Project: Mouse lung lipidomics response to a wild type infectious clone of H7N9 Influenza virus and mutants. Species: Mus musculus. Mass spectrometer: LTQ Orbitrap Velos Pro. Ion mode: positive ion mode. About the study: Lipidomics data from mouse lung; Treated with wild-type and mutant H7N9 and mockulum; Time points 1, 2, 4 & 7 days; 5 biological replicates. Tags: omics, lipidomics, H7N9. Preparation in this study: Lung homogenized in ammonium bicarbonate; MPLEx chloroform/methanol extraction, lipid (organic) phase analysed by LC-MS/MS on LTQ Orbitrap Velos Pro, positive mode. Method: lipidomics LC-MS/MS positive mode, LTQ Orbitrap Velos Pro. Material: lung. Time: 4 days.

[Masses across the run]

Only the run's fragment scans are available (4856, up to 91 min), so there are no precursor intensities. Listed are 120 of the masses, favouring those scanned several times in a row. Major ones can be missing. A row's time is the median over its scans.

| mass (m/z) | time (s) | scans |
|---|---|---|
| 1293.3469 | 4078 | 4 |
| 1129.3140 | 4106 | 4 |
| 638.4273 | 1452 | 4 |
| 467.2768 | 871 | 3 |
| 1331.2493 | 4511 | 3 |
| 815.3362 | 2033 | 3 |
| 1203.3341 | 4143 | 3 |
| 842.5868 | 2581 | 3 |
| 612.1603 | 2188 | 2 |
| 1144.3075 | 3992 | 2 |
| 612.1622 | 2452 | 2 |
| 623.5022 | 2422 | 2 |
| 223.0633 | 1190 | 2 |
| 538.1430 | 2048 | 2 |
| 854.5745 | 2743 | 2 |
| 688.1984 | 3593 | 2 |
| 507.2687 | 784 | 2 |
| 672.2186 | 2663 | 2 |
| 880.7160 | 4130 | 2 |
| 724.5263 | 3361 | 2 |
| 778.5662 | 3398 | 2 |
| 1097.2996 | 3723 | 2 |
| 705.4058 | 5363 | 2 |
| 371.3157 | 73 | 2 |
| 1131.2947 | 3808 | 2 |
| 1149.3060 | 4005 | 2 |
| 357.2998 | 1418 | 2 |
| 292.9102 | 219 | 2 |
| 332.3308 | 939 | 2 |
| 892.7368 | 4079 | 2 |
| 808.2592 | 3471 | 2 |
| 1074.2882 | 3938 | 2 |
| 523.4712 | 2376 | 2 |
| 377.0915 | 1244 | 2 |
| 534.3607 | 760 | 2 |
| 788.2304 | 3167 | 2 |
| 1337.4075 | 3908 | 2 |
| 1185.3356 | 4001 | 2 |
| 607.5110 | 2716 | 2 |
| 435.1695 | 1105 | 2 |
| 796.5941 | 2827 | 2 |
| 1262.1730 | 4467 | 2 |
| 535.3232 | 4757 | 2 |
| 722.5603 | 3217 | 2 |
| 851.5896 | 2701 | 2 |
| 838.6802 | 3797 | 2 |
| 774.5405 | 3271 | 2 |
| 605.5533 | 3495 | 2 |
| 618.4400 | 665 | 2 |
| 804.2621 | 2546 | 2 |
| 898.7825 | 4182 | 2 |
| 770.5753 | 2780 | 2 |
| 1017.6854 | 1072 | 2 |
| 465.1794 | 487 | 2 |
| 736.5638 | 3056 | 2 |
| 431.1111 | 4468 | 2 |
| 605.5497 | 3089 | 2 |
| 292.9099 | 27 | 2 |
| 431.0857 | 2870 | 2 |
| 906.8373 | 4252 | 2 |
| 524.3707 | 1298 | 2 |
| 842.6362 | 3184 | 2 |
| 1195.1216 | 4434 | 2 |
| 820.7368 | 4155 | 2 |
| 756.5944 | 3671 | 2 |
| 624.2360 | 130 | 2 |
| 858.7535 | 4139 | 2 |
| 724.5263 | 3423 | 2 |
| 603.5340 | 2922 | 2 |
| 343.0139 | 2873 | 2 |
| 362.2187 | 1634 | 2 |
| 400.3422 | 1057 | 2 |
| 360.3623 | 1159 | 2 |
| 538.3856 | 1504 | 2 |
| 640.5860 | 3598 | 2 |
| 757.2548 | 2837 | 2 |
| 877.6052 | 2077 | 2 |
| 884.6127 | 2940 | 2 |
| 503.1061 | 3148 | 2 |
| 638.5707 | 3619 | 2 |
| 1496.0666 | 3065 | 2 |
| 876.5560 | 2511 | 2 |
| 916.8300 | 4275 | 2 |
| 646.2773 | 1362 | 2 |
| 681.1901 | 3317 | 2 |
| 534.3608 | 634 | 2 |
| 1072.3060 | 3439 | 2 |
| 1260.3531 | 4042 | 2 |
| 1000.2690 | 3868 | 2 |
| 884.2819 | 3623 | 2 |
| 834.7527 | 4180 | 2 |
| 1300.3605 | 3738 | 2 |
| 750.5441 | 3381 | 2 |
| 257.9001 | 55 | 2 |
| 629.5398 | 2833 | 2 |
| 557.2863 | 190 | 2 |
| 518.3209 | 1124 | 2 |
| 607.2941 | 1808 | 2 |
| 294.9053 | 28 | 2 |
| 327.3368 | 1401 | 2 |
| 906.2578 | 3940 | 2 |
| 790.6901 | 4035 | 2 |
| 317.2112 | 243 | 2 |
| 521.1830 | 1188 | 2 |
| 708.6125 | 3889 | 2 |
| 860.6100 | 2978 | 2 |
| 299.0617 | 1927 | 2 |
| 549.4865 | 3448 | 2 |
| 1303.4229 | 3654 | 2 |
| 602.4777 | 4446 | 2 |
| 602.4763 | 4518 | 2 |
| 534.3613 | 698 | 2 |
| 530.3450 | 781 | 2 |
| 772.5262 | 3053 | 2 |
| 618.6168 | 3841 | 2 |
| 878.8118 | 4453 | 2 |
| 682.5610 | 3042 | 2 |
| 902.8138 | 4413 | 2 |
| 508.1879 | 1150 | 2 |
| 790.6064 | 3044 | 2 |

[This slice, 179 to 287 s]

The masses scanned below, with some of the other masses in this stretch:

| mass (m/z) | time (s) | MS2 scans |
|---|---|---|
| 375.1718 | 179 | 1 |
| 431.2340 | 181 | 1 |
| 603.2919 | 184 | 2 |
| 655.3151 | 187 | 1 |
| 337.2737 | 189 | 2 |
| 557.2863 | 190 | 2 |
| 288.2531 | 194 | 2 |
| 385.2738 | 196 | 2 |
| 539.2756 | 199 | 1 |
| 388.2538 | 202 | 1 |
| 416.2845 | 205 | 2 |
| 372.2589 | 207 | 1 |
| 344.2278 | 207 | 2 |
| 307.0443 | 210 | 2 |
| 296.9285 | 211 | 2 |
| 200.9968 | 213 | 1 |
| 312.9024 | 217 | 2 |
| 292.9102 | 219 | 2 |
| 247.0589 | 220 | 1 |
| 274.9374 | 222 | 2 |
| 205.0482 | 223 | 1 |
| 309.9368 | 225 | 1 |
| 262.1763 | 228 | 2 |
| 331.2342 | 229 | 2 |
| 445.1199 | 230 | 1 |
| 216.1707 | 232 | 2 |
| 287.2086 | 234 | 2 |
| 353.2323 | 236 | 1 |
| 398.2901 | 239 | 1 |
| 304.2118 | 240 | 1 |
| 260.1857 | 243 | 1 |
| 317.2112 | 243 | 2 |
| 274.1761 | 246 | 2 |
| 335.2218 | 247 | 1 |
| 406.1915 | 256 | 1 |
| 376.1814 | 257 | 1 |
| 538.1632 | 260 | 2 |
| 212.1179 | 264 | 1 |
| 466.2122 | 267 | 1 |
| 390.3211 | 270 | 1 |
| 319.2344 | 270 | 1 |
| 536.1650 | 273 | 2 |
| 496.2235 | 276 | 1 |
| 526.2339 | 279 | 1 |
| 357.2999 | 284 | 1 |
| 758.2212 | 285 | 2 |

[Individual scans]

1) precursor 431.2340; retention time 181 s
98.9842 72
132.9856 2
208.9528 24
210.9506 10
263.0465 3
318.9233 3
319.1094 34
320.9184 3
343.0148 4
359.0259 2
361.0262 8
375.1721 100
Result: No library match. Ranked ion formulas (unconfirmed): C25H36O4P+, score 0.23. Precursor loses C4H8 to 375.1721.

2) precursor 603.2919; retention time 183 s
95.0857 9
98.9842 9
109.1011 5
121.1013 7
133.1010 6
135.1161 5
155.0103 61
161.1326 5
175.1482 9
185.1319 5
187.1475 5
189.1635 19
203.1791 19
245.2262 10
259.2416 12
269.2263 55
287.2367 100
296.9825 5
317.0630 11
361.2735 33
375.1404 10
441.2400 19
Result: Best ion formula, uncertain: C29H48O11P+. Estimated probability 0.69.
Peak assignments:
441.2400: C23H38O6P+ (loss of C6H10O5)
375.1404: C13H28O10P+
361.2735: C23H37O3+
317.0630: C9H18O10P+
287.2367: C20H31O+
269.2263: C20H29+
259.2416: C19H31+
245.2262: C18H29+
203.1791: C15H23+
189.1635: C14H21+
187.1475: C14H19+
185.1319: C14H17+
175.1482: C13H19+
161.1326: C12H17+
155.0103: C3H8O5P+
135.1161: C10H15+
133.1010: C10H13+
121.1013: C9H13+
109.1011: C8H13+
98.9842: H4O4P+
95.0857: C7H11+

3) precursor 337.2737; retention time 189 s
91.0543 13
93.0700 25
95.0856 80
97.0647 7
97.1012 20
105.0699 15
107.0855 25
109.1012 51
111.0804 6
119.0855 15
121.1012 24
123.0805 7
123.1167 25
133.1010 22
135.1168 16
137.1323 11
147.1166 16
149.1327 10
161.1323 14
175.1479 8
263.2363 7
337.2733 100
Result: Probably MG 18:2, C21H38O4, as [M+H-H2O]+. Estimated probability 0.72.
Peak assignments:
337.2733: C21H37O3+ (precursor)
263.2363: C18H31O+ (loss of C3H6O2)
175.1479: C13H19+ (loss of C8H18O3)
161.1323: C12H17+ (loss of C9H20O3)
149.1327: C11H17+ (loss of C10H20O3)
147.1166: C11H15+ (loss of C10H22O3)
137.1323: C10H17+
135.1168: C10H15+
133.1010: C10H13+
123.1167: C9H15+
123.0805: C8H11O+
121.1012: C9H13+
119.0855: C9H11+
111.0804: C7H11O+
109.1012: C8H13+
107.0855: C8H11+
105.0699: C8H9+
97.1012: C7H13+
97.0647: C6H9O+
95.0856: C7H11+
93.0700: C7H9+
91.0543: C7H7+

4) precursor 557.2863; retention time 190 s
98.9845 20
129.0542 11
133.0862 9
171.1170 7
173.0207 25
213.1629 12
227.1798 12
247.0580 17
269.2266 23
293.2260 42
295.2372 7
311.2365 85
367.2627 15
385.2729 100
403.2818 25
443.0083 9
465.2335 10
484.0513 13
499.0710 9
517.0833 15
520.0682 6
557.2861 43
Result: Probably LPG 22:6, C28H45O9P, as [M+H]+. Estimated probability 0.82.
Peak assignments:
557.2861: C28H46O9P+ (precursor)
367.2627: C25H35O2+
311.2365: C22H31O+
293.2260: C22H29+
269.2266: C20H29+
247.0580: C6H16O8P+
227.1798: C17H23+
213.1629: C16H21+
173.0207: C3H10O6P+
171.1170: C13H15+
133.0862: C6H13O3+
129.0542: C6H9O3+
98.9845: H4O4P+

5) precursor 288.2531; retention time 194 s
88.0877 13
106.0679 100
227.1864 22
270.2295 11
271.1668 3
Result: Composition C16H34NO3+; not identified further. A better scan would help confirm this. Some main peaks are unassigned, so the spectrum may be mixed.

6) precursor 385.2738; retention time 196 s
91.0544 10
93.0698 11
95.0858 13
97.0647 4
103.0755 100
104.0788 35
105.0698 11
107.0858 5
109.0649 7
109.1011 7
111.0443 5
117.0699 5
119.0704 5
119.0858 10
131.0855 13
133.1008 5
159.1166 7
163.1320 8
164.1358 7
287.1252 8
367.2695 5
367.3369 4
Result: Best ion formula, uncertain: C25H37O3+. A better scan would help confirm this. Estimated probability 0.73.
Peak assignments:
163.1320: C8H19O3+
159.1166: C12H15+
133.1008: C10H13+
131.0855: C10H11+
119.0858: C9H11+
119.0704: C5H11O3+
117.0699: C9H9+
111.0443: C6H7O2+
109.1011: C8H13+
109.0649: C7H9O+
107.0858: C8H11+
105.0698: C8H9+
103.0755: C5H11O2+
97.0647: C6H9O+
95.0858: C7H11+
93.0698: C7H9+
91.0544: C7H7+

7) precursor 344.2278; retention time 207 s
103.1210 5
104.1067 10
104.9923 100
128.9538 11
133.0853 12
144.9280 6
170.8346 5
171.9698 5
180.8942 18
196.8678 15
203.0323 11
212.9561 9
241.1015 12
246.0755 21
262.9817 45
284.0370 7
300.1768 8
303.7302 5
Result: Composition C14H34NO8+; not identified further. Some main peaks are unassigned, so the spectrum may be mixed.

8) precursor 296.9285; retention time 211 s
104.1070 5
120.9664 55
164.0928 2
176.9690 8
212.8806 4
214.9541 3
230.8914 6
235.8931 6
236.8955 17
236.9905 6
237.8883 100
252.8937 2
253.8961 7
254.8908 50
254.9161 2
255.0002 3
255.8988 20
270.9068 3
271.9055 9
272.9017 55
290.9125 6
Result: Likely inorganic or metal-containing ion. Estimated probability 0.80.

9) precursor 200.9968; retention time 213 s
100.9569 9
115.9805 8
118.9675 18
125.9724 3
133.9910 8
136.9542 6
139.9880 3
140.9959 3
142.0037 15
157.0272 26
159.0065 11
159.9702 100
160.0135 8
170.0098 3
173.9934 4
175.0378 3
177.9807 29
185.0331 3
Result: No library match. Ranked ion formulas (unconfirmed): C6H5N2O4S+, score 0.46.

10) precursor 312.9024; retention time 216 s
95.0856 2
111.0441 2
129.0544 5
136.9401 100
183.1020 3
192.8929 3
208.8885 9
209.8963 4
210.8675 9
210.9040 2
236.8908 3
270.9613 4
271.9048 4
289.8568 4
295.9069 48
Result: Likely inorganic or metal-containing ion. Estimated probability 0.80.

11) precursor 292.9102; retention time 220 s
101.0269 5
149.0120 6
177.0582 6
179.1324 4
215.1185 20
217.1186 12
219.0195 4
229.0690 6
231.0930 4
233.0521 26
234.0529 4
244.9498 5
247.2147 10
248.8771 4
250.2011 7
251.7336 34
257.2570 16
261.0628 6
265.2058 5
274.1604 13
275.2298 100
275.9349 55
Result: Likely inorganic or metal-containing ion. A better scan would help confirm this. Estimated probability 0.78.

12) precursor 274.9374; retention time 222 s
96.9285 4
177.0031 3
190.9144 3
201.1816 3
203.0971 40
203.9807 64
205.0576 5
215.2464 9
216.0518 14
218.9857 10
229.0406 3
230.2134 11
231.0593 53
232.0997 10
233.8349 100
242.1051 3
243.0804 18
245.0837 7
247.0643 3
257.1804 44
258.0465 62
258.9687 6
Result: Likely inorganic or metal-containing ion. A better scan would help confirm this. Estimated probability 0.78.

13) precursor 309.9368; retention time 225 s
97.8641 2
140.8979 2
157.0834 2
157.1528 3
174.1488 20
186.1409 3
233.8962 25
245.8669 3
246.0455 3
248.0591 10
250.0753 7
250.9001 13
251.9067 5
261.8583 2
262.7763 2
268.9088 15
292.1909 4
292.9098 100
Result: Likely inorganic or metal-containing ion. Estimated probability 0.65.

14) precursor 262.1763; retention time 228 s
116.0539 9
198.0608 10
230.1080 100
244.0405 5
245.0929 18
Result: Best ion formula, uncertain: C11H24N3O4+. A better scan would help confirm this. Some main peaks are unassigned, so the spectrum may be mixed.

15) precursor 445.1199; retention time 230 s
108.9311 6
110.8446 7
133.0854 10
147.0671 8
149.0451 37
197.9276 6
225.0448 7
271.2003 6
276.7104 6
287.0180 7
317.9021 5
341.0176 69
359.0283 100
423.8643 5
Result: Likely siloxane background ion. Estimated probability 0.95.

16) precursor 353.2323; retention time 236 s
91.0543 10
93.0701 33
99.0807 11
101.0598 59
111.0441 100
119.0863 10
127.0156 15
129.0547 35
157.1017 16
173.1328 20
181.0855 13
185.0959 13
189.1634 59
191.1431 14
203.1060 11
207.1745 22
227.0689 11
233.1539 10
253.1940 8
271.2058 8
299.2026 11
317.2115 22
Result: Best ion formula, uncertain: C20H33O5+. Estimated probability 0.69.
Peak assignments:
317.2115: C20H29O3+ (loss of 2 H2O)
271.2058: C19H27O+
253.1940: C19H25+
233.1539: C15H21O2+ (loss of C5H12O3)
207.1745: C14H23O+ (loss of C6H10O4)
191.1431: C13H19O+ (loss of C7H14O4)
189.1634: C14H21+ (loss of C6H12O5)
185.0959: C13H13O+
181.0855: C10H13O3+ (loss of C10H20O2)
173.1328: C13H17+ (loss of C7H16O5)
157.1017: C12H13+
129.0547: C6H9O3+
119.0863: C9H11+
111.0441: C6H7O2+
101.0598: C5H9O2+
99.0807: C6H11O+
93.0701: C7H9+
91.0543: C7H7+

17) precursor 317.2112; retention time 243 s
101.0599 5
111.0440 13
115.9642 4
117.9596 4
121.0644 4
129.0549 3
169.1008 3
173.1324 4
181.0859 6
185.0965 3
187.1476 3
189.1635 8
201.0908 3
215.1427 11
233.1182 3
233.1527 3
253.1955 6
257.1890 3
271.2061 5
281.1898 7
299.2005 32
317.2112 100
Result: Composition C20H29O3+; not identified further. Estimated probability 1.00.
Peak assignments:
317.2112: C20H29O3+ (precursor)
299.2005: C20H27O2+ (loss of H2O)
281.1898: C20H25O+ (loss of 2 H2O)
271.2061: C19H27O+ (loss of CH2O2)
257.1890: C18H25O+ (loss of C2H4O2)
253.1955: C19H25+ (loss of CH2O2 + H2O)
233.1527: C15H21O2+ (loss of C5H8O)
233.1182: C14H17O3+ (loss of C6H12)
215.1427: C15H19O+ (loss of C5H10O2)
201.0908: C13H13O2+ (loss of C7H16O)
189.1635: C14H21+ (loss of C6H8O3)
187.1476: C14H19+ (loss of C6H10O3)
185.0965: C13H13O+ (loss of C7H16O2)
181.0859: C10H13O3+ (loss of C10H16)
173.1324: C13H17+ (loss of C7H12O3)
169.1008: C13H13+ (loss of C7H16O3)
129.0549: C6H9O3+ (loss of C14H20)
121.0644: C8H9O+ (loss of C12H20O2)
111.0440: C6H7O2+
101.0599: C5H9O2+

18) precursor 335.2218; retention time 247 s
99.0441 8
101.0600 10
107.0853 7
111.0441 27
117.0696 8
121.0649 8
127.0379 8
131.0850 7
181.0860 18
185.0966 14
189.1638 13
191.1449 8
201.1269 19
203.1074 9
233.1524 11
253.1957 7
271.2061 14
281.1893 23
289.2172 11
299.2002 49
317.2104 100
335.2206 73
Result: Composition C20H31O4+; not identified further. Estimated probability 1.00.
Peak assignments:
335.2206: C20H31O4+ (precursor)
317.2104: C20H29O3+ (loss of H2O)
299.2002: C20H27O2+ (loss of 2 H2O)
289.2172: C19H29O2+ (loss of CH2O2)
281.1893: C20H25O+ (loss of 3 H2O)
271.2061: C19H27O+ (loss of CH2O2 + H2O)
253.1957: C19H25+
203.1074: C13H15O2+ (loss of C7H16O2)
201.1269: C14H17O+ (loss of C6H14O3)
189.1638: C14H21+ (loss of C6H10O4)
181.0860: C10H13O3+ (loss of C10H18O)
131.0850: C10H11+
121.0649: C8H9O+
117.0696: C9H9+
111.0441: C6H7O2+
107.0853: C8H11+
101.0600: C5H9O2+
99.0441: C5H7O2+

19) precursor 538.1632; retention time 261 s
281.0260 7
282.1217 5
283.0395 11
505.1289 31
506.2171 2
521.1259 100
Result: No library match. Ranked ion formulas (unconfirmed): C27H28N3O7S+, score 0.13.

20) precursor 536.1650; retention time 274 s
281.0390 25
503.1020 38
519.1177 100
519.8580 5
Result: Likely siloxane background ion. A better scan would help confirm this. Estimated probability 0.93.

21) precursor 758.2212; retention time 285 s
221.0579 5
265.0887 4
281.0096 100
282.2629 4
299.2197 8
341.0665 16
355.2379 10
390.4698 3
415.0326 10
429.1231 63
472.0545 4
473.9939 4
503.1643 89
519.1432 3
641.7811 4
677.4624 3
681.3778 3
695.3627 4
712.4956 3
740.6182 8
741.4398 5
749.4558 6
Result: Likely siloxane background ion. A better scan would help confirm this. Estimated probability 0.93.

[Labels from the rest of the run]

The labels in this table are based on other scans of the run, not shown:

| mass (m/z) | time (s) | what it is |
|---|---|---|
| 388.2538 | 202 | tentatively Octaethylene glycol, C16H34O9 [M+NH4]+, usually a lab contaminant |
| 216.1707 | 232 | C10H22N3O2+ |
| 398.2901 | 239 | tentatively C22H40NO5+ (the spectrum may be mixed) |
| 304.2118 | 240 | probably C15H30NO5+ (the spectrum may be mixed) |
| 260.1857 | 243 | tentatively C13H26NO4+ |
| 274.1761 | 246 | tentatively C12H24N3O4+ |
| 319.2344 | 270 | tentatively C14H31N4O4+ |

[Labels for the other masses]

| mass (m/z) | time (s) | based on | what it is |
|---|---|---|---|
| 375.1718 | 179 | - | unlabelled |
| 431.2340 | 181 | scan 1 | unlabelled |
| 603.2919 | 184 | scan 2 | tentatively C29H48O11P+ |
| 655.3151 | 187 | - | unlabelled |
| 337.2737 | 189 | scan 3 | likely MG 18:2, C21H38O4 [M+H-H2O]+ |
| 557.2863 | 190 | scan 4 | likely LPG 22:6, C28H45O9P [M+H]+ |
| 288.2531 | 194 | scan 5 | probably C16H34NO3+ (the spectrum may be mixed) |
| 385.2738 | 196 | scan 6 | tentatively C25H37O3+ |
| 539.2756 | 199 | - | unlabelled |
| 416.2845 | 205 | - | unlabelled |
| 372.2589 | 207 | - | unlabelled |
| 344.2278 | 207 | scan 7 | probably C14H34NO8+ (the spectrum may be mixed) |
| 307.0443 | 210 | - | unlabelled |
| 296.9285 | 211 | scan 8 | probably an inorganic or metal-containing ion |
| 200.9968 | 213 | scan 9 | unlabelled |
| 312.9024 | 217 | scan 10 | probably an inorganic or metal-containing ion |
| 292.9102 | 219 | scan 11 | probably an inorganic or metal-containing ion |
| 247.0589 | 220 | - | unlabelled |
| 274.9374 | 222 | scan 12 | probably an inorganic or metal-containing ion |
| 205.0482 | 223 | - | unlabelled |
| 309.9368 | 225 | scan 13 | probably an inorganic or metal-containing ion |
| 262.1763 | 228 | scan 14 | tentatively C11H24N3O4+ (the spectrum may be mixed) |
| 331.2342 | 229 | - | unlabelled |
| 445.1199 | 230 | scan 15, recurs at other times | probably a siloxane background ion (perhaps background, or a peak's tail) |
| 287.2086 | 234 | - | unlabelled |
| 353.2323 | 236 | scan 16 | tentatively C20H33O5+ |
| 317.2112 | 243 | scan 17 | C20H29O3+ |
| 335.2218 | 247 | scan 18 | C20H31O4+ |
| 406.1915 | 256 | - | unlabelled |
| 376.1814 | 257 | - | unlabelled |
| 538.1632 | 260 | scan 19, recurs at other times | unlabelled (perhaps background, or a peak's tail) |
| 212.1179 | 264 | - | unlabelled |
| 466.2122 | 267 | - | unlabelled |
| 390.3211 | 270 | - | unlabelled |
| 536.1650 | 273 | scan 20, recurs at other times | probably a siloxane background ion (perhaps background, or a peak's tail) |
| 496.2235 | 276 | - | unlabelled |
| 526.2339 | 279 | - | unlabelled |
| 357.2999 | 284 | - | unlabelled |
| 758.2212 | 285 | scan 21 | probably a siloxane background ion |